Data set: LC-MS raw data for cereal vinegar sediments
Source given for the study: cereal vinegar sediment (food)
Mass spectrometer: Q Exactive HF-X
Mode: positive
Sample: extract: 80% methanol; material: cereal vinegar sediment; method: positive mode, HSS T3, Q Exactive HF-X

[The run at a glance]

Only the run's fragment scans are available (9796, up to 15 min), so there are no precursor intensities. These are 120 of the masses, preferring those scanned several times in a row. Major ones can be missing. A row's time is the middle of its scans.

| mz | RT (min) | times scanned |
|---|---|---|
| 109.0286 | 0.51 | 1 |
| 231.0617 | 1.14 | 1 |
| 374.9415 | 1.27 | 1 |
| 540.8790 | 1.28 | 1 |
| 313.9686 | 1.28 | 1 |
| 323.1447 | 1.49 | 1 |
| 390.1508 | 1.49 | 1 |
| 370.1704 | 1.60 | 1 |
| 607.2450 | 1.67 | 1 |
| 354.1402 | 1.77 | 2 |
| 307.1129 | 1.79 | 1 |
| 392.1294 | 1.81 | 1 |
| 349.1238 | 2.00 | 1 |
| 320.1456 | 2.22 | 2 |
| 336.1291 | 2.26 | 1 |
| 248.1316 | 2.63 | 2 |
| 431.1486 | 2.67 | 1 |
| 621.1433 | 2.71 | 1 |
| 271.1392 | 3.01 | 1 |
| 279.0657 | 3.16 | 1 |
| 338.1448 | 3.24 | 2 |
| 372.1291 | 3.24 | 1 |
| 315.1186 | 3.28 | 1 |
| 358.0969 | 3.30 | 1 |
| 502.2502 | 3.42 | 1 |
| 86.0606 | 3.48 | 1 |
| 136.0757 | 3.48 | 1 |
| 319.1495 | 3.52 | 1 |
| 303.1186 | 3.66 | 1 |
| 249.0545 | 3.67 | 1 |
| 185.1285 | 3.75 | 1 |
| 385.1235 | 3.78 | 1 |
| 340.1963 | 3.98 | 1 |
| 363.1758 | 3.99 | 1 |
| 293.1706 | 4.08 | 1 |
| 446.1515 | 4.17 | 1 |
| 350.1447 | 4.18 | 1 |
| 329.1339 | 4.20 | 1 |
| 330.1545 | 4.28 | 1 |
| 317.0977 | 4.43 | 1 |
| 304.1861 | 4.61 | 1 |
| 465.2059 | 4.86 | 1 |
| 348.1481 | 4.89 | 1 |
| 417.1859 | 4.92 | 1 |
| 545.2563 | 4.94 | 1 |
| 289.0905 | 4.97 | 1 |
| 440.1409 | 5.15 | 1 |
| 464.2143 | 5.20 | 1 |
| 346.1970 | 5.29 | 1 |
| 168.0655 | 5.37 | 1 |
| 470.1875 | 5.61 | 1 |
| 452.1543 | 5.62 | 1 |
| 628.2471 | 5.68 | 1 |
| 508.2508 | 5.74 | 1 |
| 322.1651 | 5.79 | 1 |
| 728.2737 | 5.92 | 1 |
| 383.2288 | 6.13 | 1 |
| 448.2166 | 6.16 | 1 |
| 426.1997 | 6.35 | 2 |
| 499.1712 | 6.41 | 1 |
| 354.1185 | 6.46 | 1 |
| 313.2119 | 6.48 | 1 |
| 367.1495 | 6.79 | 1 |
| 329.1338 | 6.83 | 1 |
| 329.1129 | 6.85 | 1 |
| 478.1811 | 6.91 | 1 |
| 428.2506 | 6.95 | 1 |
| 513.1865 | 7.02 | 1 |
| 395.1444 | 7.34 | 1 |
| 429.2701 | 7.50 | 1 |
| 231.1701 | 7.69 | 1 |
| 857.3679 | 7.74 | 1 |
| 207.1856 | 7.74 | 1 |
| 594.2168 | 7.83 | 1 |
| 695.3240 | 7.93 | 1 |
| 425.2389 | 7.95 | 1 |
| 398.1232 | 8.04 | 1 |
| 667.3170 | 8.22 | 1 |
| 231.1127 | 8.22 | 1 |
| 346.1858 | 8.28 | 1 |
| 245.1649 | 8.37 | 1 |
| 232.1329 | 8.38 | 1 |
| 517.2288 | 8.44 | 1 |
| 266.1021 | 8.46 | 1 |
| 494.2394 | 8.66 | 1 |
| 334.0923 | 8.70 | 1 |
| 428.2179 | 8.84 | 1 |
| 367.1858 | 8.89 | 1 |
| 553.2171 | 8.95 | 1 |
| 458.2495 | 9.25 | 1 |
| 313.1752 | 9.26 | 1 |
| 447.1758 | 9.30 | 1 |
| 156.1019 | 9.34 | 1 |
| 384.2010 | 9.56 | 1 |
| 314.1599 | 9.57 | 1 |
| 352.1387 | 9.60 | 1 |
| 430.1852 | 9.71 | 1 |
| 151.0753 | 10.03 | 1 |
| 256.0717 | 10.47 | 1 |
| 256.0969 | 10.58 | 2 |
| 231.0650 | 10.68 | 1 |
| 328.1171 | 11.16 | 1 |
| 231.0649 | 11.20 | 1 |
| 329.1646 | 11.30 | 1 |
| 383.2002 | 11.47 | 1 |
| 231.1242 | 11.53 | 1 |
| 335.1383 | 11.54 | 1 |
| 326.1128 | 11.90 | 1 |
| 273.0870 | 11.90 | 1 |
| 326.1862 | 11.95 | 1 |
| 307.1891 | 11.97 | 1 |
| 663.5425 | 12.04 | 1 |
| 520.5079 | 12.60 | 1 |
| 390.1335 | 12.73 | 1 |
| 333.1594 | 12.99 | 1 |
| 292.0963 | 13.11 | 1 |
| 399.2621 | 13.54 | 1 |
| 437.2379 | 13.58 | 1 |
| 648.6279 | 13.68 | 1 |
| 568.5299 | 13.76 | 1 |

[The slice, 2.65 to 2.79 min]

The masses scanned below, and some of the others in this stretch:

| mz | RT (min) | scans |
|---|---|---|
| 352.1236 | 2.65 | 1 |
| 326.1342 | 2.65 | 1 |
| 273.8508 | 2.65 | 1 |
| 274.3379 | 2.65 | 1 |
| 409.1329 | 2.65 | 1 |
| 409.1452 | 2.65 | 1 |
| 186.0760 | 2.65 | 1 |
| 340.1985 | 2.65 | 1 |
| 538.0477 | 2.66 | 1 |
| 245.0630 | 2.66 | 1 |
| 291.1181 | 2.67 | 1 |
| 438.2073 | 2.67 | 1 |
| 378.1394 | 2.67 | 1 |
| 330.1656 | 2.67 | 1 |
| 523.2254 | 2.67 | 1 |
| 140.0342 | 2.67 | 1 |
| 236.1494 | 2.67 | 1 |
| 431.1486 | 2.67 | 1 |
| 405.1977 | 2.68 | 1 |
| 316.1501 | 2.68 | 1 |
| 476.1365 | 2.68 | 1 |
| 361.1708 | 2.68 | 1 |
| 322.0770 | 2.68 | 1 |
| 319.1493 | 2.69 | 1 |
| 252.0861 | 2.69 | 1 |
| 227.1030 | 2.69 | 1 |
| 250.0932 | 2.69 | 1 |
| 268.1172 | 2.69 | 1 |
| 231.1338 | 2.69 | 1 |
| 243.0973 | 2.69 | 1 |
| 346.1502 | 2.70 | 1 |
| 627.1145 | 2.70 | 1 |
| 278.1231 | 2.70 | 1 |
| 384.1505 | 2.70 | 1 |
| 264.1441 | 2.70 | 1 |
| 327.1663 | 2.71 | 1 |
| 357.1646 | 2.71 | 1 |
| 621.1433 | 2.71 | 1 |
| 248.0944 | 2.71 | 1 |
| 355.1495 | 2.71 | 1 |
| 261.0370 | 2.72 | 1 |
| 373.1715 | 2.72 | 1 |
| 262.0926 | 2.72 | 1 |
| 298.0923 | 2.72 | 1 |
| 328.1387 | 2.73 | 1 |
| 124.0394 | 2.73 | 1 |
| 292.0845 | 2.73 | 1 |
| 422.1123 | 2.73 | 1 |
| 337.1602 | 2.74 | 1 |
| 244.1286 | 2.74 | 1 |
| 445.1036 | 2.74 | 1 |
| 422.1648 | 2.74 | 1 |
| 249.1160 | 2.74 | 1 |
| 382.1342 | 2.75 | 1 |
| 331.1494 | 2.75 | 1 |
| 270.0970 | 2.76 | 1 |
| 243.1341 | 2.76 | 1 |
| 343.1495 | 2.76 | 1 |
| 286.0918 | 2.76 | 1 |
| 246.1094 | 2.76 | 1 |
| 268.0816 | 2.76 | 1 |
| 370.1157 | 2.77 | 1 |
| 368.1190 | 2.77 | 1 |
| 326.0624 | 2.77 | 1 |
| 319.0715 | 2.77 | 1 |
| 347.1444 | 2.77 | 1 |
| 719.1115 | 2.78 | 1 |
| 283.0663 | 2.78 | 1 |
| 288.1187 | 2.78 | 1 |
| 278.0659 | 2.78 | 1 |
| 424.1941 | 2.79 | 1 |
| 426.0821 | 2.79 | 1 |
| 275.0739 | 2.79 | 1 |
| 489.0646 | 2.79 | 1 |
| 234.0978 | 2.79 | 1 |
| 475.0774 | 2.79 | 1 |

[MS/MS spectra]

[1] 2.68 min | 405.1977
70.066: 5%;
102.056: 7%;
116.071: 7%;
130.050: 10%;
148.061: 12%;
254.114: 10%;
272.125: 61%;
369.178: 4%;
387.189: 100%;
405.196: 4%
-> Ion C16H29N4O8+, likely [M+H]+ of C16H28N4O8; structure open. (p = 0.78).
Peak formulas, by exact mass:
  405.196: C16H29N4O8+ precursor
  387.189: C16H27N4O7+ loss of H2O
  369.178: C16H25N4O6+ loss of 2 H2O
  272.125: C11H18N3O5+ loss of C5H11NO3
  254.114: C11H16N3O4+ loss of C5H13NO4
  148.061: C5H10NO4+
  130.050: C5H8NO3+
  116.071: C5H10NO2+
  102.056: C4H8NO2+
  70.066: C4H8N+

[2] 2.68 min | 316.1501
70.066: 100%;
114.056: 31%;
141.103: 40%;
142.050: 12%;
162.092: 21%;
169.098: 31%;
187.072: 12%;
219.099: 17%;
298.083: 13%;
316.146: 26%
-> [M+H]+ of C13H21N3O6; a weak lead is Pro-Ala-Glu, CC(NC(=O)C1CCCN1)C(=O)NC(CCC(=O)O)C(=O)O or something close to it. (p = 0.51).
Possible structures for C13H21N3O6 [M+H]+ (probability):
  Pro-Ala-Glu, CC(NC(=O)C1CCCN1)C(=O)NC(CCC(=O)O)C(=O)O (16%)
  not listed (84%)
Peak formulas, by exact mass:
  219.099: C8H15N2O5+ loss of C5H7NO
  187.072: C7H11N2O4+ loss of C6H11NO2
  169.098: C8H13N2O2+ loss of C5H9NO4
  162.092: C10H12NO+ loss of C3H10N2O5
  142.050: C6H8NO3+ loss of C7H14N2O3
  141.103: C7H13N2O+ loss of C6H9NO5
  114.056: C5H8NO2+
  70.066: C4H8N+

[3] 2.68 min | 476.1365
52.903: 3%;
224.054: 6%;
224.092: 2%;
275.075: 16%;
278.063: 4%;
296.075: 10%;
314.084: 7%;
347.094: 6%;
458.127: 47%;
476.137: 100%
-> Ion C17H27NNaO13+, likely [M+Na]+ of C17H27NO13; structure open. (p = 0.90).
Peak formulas, by exact mass:
  476.137: C17H27NNaO13+ precursor
  458.127: C17H25NNaO12+ loss of H2O
  296.075: C11H15NNaO7+ loss of C6H12O6
  275.075: C9H16NaO8+
  224.092: C11H14NO4+
  224.054: C8H11NNaO5+

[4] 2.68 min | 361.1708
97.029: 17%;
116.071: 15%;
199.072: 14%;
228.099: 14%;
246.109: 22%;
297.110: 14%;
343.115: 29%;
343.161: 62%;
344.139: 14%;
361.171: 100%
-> Mass differences fit H2O to 343.161. Low-mass fragments fit 116.071 C5H10NO2+, 97.029 C5H5O2+.

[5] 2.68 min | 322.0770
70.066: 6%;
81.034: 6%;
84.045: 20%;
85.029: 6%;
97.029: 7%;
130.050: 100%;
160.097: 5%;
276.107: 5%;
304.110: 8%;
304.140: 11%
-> Tentative formulas, best first: C11H16NO10+ 0.81. Assuming C11H16NO10+: assigned ions: 160.097 C7H14NO3+, 130.050 C5H8NO3+, 97.029 C5H5O2+, 85.029 C4H5O2+, 84.045 C4H6NO+, 81.034 C5H5O+, 70.066 C4H8N+.

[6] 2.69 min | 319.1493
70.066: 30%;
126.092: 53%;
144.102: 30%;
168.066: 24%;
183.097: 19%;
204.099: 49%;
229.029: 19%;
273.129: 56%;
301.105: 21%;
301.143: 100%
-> Low-mass fragments fit 144.102 C7H14NO2+, 126.092 C7H12NO+, 70.066 C4H8N+.

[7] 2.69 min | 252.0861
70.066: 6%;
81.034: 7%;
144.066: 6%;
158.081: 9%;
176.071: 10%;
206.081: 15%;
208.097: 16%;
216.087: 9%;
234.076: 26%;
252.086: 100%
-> Ion formula probably C12H14NO5+. This ion alone may not settle the call. (p = 0.72).
Peak formulas, by exact mass:
  252.086: C12H14NO5+ precursor
  234.076: C12H12NO4+ loss of H2O
  208.097: C11H14NO3+ loss of CO2
  176.071: C10H10NO2+ loss of C2H4O3
  144.066: C6H10NO3+ loss of C6H4O2
  81.034: C5H5O+ loss of C7H9NO4
  70.066: C4H8N+ loss of C8H6O5

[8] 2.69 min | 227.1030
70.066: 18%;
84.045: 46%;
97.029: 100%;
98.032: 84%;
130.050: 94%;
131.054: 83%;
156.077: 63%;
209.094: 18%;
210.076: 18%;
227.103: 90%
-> Ion C10H15N2O4+, likely [M+H]+ of C10H14N2O4; structure open. (p = 0.86).
Peak formulas, by exact mass:
  227.103: C10H15N2O4+ precursor
  210.076: C10H12NO4+ loss of NH3
  209.094: C10H13N2O3+ loss of H2O
  130.050: C5H8NO3+ loss of C5H7NO
  97.029: C5H5O2+ loss of C5H10N2O2
  84.045: C4H6NO+ loss of C6H9NO3
  70.066: C4H8N+ loss of C6H7NO4

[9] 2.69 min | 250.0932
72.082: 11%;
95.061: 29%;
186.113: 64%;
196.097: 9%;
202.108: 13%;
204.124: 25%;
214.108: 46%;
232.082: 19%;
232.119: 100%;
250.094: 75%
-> Ion formula probably C9H16NO7+. This ion alone may not settle the call. Much of the strong signal is not assigned to this ion.

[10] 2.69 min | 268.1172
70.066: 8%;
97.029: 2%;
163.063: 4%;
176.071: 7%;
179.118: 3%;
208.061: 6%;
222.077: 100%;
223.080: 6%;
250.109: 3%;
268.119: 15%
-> Formula C13H17NO5 ([M+H]+), rings plus double bonds: 6. No structure assigned.
Peak formulas, by exact mass:
  268.119: C13H18NO5+ precursor
  222.077: C11H12NO4+ loss of C2H6O
  208.061: C10H10NO4+ loss of C3H8O
  176.071: C10H10NO2+ loss of C3H8O3
  70.066: C4H8N+ loss of C9H10O5

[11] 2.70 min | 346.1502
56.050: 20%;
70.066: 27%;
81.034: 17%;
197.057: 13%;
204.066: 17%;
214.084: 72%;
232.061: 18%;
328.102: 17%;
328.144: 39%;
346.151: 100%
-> Low-mass fragments fit 81.034 C5H5O+, 70.066 C4H8N+, 56.050 C3H6N+.

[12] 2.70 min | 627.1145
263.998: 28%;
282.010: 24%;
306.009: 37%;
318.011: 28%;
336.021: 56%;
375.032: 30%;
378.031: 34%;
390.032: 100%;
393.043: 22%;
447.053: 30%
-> Mass differences fit C6H12O6 to 447.053.

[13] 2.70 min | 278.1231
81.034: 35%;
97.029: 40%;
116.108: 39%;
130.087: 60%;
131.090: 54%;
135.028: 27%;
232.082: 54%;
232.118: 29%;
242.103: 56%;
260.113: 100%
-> Ion C11H20NO7+, likely [M+H]+ of C11H19NO7; structure open. (p = 0.91).
Peak formulas, by exact mass:
  242.103: C11H16NO5+ loss of 2 H2O
  232.118: C10H18NO5+ loss of CH2O2
  232.082: C9H14NO6+ loss of C2H6O
  130.087: C6H12NO2+ loss of C5H8O5
  116.108: C6H14NO+ loss of C5H6O6
  97.029: C5H5O2+ loss of C6H15NO5
  81.034: C5H5O+ loss of C6H15NO6

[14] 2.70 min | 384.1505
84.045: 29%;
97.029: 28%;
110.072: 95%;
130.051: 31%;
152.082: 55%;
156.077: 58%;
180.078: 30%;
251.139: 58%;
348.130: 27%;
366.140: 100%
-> Ion formula probably C14H26NO11+. This ion alone may not settle the call. (p = 0.64).
Peak formulas, by exact mass:
  366.140: C14H24NO10+ loss of H2O
  348.130: C14H22NO9+ loss of 2 H2O
  130.051: C5H8NO3+
  97.029: C5H5O2+
  84.045: C4H6NO+

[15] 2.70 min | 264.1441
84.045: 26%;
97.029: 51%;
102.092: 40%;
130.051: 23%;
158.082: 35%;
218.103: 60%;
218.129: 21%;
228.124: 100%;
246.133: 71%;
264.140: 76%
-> Mass differences fit 2 H2O to 228.124, C2H6O to 218.103, C6H10O5 to 102.092. Low-mass fragments fit 158.082 C7H12NO3+, 130.051 C5H8NO3+, 102.092 C5H12NO+, 84.045 C4H6NO+.

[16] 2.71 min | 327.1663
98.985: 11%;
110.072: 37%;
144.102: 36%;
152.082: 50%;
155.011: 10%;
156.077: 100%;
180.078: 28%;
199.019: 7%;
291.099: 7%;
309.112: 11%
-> Ion formula probably C14H23N4O5+. (p = 0.56).
Peak formulas, by exact mass:
  180.078: C8H10N3O2+ loss of C6H13NO3
  156.077: C6H10N3O2+ loss of C8H13NO3
  152.082: C7H10N3O+ loss of C7H13NO4
  144.102: C7H14NO2+ loss of C7H9N3O3
  110.072: C5H8N3+

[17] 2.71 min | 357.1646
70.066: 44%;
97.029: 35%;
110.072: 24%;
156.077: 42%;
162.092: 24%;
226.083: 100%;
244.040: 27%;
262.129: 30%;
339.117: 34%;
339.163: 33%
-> Low-mass fragments fit 156.077 C6H10N3O2+, 97.029 C5H5O2+, 70.066 C4H8N+.

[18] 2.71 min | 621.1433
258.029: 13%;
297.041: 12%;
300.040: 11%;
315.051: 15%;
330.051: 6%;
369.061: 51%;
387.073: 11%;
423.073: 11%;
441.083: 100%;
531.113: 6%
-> Mass differences fit C6H12O6 to 441.083, C12H20O10 to 297.041.

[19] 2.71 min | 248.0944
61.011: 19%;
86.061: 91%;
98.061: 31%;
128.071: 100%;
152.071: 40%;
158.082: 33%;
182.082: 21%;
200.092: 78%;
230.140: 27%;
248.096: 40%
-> Tentative formulas, best first: C10H18NO4S+ 0.45. Mass differences fit CH4S to 200.092. Low-mass fragments fit 158.082 C7H12NO3+, 128.071 C6H10NO2+, 98.061 C5H8NO+, 86.061 C4H8NO+.

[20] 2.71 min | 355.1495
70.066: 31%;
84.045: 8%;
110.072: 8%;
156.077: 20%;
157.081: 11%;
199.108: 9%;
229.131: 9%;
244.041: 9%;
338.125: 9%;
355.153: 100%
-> Mass differences fit NH3 to 338.125. Low-mass fragments fit 156.077 C6H10N3O2+, 110.072 C5H8N3+, 84.045 C4H6NO+, 70.066 C4H8N+.

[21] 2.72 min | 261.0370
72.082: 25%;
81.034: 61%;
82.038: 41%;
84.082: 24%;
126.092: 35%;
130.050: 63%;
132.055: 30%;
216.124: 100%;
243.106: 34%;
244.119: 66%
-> Low-mass fragments fit 130.050 C5H8NO3+, 81.034 C5H5O+.

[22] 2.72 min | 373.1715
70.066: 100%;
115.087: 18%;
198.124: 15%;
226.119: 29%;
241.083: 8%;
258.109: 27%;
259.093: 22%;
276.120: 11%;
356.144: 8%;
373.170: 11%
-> [M+H]+ of C15H24N4O7; a weak lead is Pro-Gln-Glu, NC(=O)CCC(NC(=O)C1CCCN1)C(=O)NC(CCC(=O)O)C(=O)O or something close to it. (p = 0.50).
Peak formulas, by exact mass:
  373.170: C15H25N4O7+ precursor
  276.120: C10H18N3O6+ loss of C5H7NO
  259.093: C10H15N2O6+ loss of C5H10N2O
  258.109: C10H16N3O5+ loss of C5H9NO2
  241.083: C10H13N2O5+ loss of C5H12N2O2
  226.119: C10H16N3O3+ loss of C5H9NO4
  198.124: C9H16N3O2+ loss of C6H9NO5
  115.087: C5H11N2O+
  70.066: C4H8N+

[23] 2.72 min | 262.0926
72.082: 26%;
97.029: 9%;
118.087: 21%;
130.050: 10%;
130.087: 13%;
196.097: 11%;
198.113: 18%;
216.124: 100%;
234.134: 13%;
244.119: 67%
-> Ion formula probably C10H16NO7+. This ion alone may not settle the call. Much of the strong signal is not assigned to this ion.

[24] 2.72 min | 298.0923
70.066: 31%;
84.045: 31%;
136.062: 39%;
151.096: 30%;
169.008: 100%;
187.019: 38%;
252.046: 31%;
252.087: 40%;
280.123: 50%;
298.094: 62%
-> Ion formula probably C13H16NO7+. (p = 0.54).
Peak formulas, by exact mass:
  298.094: C13H16NO7+ precursor
  252.087: C12H14NO5+ loss of CH2O2
  84.045: C4H6NO+
  70.066: C4H8N+

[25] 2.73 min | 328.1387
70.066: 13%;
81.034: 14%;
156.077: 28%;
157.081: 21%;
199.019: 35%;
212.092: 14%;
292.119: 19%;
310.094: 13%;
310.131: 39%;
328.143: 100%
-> Mass differences fit H2O to 310.131, 2 H2O to 292.119. Low-mass fragments fit 156.077 C6H10N3O2+, 81.034 C5H5O+, 70.066 C4H8N+.

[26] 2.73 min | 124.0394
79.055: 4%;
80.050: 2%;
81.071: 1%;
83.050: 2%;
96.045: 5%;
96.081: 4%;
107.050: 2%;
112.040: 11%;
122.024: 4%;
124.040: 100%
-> Ion C6H6NO2+, likely [M+H]+ of C6H5NO2; structure open. A better scan would help confirm this. (p = 0.74).
Peak formulas, by exact mass:
  124.040: C6H6NO2+ precursor
  96.045: C5H6NO+ loss of CO
  80.050: C5H6N+ loss of CO2

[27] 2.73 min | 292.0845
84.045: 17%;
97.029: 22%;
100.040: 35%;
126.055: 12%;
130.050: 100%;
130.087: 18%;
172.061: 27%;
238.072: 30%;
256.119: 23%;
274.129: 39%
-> Low-mass fragments fit 130.087 C6H12NO2+, 130.050 C5H8NO3+, 126.055 C6H8NO2+, 100.040 C4H6NO2+, 97.029 C5H5O2+, 84.045 C4H6NO+.

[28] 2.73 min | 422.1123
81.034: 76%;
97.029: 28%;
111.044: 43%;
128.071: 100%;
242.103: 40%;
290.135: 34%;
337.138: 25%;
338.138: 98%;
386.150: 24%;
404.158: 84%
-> Low-mass fragments fit 128.071 C6H10NO2+, 111.044 C6H7O2+, 97.029 C5H5O2+, 81.034 C5H5O+.

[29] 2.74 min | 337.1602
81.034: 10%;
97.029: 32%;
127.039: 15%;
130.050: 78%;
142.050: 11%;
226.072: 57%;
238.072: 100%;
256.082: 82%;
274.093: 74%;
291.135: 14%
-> Ion formula probably C13H25N2O8+. (p = 0.72).
Peak formulas, by exact mass:
  274.093: C11H16NO7+
  256.082: C11H14NO6+
  238.072: C11H12NO5+
  226.072: C10H12NO5+
  142.050: C6H8NO3+ loss of C7H17NO5
  130.050: C5H8NO3+
  127.039: C6H7O3+
  97.029: C5H5O2+
  81.034: C5H5O+

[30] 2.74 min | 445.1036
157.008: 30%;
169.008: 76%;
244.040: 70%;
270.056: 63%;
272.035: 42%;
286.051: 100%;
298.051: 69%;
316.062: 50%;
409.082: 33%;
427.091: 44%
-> Mass differences fit C5H7NO3 to 316.062.

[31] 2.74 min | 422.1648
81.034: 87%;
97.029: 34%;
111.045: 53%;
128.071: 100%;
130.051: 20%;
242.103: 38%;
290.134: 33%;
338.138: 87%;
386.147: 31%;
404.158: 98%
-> Mass differences fit C6H12O6 to 242.103. Low-mass fragments fit 130.051 C5H8NO3+, 128.071 C6H10NO2+, 111.045 C6H7O2+, 97.029 C5H5O2+, 81.034 C5H5O+.

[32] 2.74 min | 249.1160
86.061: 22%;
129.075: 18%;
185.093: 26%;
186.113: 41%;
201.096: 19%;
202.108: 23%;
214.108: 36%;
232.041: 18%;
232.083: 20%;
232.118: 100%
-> No confident match or formula.

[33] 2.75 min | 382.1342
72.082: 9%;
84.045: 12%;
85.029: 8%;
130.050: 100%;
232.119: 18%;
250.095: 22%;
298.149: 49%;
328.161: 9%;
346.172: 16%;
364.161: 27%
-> Low-mass fragments fit 130.050 C5H8NO3+, 85.029 C4H5O2+, 84.045 C4H6NO+, 72.082 C4H10N+.

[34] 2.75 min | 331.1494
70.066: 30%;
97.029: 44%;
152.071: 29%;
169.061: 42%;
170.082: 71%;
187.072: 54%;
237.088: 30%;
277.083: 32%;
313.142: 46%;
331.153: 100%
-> Ion formula probably C14H23N2O7+. (p = 0.52).
Peak formulas, by exact mass:
  331.153: C14H23N2O7+ precursor
  313.142: C14H21N2O6+ loss of H2O
  237.088: C11H13N2O4+
  187.072: C7H11N2O4+ loss of C7H12O3
  170.082: C8H12NO3+ loss of C6H11NO4
  169.061: C7H9N2O3+ loss of C7H14O4
  152.071: C8H10NO2+ loss of C6H13NO5
  97.029: C5H5O2+
  70.066: C4H8N+

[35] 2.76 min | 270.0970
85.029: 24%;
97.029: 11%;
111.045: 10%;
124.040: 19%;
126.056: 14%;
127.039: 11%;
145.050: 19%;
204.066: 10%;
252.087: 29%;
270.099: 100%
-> The ion is C12H16NO6+. (p = 1.00).
Peak formulas, by exact mass:
  270.099: C12H16NO6+ precursor
  252.087: C12H14NO5+ loss of H2O
  204.066: C11H10NO3+
  145.050: C6H9O4+ loss of C6H7NO2
  127.039: C6H7O3+ loss of C6H9NO3
  126.056: C6H8NO2+ loss of C6H8O4
  124.040: C6H6NO2+ loss of C6H10O4
  111.045: C6H7O2+ loss of C6H9NO4
  97.029: C5H5O2+ loss of C7H11NO4
  85.029: C4H5O2+ loss of C8H11NO4

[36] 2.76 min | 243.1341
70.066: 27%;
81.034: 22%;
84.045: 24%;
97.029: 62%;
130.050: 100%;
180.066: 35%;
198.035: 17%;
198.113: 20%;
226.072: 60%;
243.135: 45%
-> The ion is C11H19N2O4+. (p = 0.99).
Peak formulas, by exact mass:
  243.135: C11H19N2O4+ precursor
  198.113: C10H16NO3+ loss of CH3NO
  180.066: C9H10NO3+
  130.050: C5H8NO3+ loss of C6H11NO
  97.029: C5H5O2+ loss of C6H14N2O2
  84.045: C4H6NO+ loss of C7H13NO3
  81.034: C5H5O+ loss of C6H14N2O3
  70.066: C4H8N+ loss of C7H11NO4

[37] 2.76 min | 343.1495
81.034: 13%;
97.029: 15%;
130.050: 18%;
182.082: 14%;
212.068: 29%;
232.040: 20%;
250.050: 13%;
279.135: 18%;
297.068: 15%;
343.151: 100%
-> The ion is C15H23N2O7+. This ion alone may not settle the call. (p = 0.93).
Peak formulas, by exact mass:
  343.151: C15H23N2O7+ precursor
  279.135: C14H19N2O4+ loss of CH2O2 + H2O
  182.082: C9H12NO3+ loss of C6H11NO4
  130.050: C5H8NO3+
  97.029: C5H5O2+
  81.034: C5H5O+

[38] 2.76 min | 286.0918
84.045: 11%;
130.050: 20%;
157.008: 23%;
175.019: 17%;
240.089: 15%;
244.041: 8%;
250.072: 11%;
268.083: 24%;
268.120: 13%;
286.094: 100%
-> Ion formula probably C12H16NO7+. (p = 0.56).
Peak formulas, by exact mass:
  286.094: C12H16NO7+ precursor
  268.083: C12H14NO6+ loss of H2O
  250.072: C12H12NO5+ loss of 2 H2O
  130.050: C5H8NO3+ loss of C7H8O4
  84.045: C4H6NO+

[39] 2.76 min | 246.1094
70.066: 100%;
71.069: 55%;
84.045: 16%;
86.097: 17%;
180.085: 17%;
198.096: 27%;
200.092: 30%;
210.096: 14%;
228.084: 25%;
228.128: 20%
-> Low-mass fragments fit 86.097 C5H12N+, 84.045 C4H6NO+, 70.066 C4H8N+.

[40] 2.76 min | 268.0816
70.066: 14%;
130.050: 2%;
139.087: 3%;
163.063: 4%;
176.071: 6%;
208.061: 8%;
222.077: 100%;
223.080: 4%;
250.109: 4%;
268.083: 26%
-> The ion is C12H14NO6+. (p = 1.00).
Peak formulas, by exact mass:
  268.083: C12H14NO6+ precursor
  222.077: C11H12NO4+ loss of CH2O2
  208.061: C10H10NO4+ loss of C2H4O2
  176.071: C10H10NO2+ loss of C2H4O4
  70.066: C4H8N+ loss of C8H6O6

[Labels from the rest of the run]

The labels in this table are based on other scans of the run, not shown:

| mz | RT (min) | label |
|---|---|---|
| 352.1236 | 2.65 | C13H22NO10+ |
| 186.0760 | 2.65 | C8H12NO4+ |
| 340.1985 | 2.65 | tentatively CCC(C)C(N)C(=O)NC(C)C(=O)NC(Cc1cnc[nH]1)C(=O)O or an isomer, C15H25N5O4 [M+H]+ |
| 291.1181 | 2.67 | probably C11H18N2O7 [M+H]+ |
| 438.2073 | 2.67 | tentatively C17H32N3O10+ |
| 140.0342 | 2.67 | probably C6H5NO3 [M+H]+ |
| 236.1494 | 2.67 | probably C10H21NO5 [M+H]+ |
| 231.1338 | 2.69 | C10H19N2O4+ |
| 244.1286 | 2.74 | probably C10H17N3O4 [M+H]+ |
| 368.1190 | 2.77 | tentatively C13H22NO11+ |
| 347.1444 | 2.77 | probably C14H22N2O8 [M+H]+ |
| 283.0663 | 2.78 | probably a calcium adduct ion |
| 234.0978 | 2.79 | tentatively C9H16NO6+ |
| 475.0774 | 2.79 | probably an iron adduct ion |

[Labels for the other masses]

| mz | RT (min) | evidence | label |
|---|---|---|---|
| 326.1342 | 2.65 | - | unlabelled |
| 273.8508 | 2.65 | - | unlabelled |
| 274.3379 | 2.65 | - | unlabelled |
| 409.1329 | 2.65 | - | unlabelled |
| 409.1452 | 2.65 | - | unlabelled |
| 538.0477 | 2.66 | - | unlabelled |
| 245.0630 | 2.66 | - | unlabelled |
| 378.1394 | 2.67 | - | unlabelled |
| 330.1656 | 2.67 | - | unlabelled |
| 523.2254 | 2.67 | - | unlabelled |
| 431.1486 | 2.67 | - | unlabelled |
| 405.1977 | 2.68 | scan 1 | probably C16H28N4O8 [M+H]+ |
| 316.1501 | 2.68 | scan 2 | tentatively Pro-Ala-Glu or an isomer, C13H21N3O6 [M+H]+ |
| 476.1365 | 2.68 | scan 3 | probably C17H27NO13 [M+Na]+ |
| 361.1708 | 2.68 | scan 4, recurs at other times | unlabelled (perhaps background, or a peak's tail) |
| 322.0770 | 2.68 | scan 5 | unlabelled |
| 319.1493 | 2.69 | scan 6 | unlabelled |
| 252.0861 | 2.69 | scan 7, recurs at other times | tentatively C12H14NO5+ (perhaps background, or a peak's tail) |
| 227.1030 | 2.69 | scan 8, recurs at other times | probably C10H14N2O4 [M+H]+ (perhaps background, or a peak's tail) |
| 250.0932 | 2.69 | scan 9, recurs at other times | tentatively C9H16NO7+ (the spectrum may be mixed) (perhaps background, or a peak's tail) |
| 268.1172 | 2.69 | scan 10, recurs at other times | probably C13H17NO5 [M+H]+ (perhaps background, or a peak's tail) |
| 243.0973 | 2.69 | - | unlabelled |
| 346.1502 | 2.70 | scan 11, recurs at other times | unlabelled (perhaps background, or a peak's tail) |
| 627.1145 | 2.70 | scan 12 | unlabelled |
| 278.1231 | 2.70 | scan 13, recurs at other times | probably C11H19NO7 [M+H]+ (perhaps background, or a peak's tail) |
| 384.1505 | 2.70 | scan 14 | tentatively C14H26NO11+ |
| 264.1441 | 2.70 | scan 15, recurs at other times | unlabelled (perhaps background, or a peak's tail) |
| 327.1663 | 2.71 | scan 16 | tentatively C14H23N4O5+ |
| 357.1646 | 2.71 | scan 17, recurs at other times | unlabelled (perhaps background, or a peak's tail) |
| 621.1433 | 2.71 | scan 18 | unlabelled |
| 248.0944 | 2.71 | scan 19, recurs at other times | unlabelled (perhaps background, or a peak's tail) |
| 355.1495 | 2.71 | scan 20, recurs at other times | unlabelled (perhaps background, or a peak's tail) |
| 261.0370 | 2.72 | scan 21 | unlabelled |
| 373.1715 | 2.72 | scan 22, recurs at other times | tentatively Pro-Gln-Glu or an isomer, C15H24N4O7 [M+H]+ (perhaps background, or a peak's tail) |
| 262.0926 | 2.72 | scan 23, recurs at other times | tentatively C10H16NO7+ (the spectrum may be mixed) (perhaps background, or a peak's tail) |
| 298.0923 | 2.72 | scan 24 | tentatively C13H16NO7+ |
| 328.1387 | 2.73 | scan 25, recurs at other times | unlabelled (perhaps background, or a peak's tail) |
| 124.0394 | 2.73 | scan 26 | probably C6H5NO2 [M+H]+ |
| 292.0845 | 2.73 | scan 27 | unlabelled |
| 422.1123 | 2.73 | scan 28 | unlabelled |
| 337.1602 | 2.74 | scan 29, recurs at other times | tentatively C13H25N2O8+ (perhaps background, or a peak's tail) |
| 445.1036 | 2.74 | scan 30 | unlabelled |
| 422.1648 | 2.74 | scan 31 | unlabelled |
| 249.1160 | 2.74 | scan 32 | unlabelled |
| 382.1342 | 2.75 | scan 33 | unlabelled |
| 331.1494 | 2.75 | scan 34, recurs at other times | tentatively C14H23N2O7+ (perhaps background, or a peak's tail) |
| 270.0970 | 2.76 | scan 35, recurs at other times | C12H16NO6+ (perhaps background, or a peak's tail) |
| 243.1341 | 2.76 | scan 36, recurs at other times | C11H19N2O4+ (perhaps background, or a peak's tail) |
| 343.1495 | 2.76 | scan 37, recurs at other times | probably C15H23N2O7+ (perhaps background, or a peak's tail) |
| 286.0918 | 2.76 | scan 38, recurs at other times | tentatively C12H16NO7+ (perhaps background, or a peak's tail) |
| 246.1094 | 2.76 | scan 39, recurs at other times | unlabelled (perhaps background, or a peak's tail) |
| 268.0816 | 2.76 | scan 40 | C12H14NO6+ |
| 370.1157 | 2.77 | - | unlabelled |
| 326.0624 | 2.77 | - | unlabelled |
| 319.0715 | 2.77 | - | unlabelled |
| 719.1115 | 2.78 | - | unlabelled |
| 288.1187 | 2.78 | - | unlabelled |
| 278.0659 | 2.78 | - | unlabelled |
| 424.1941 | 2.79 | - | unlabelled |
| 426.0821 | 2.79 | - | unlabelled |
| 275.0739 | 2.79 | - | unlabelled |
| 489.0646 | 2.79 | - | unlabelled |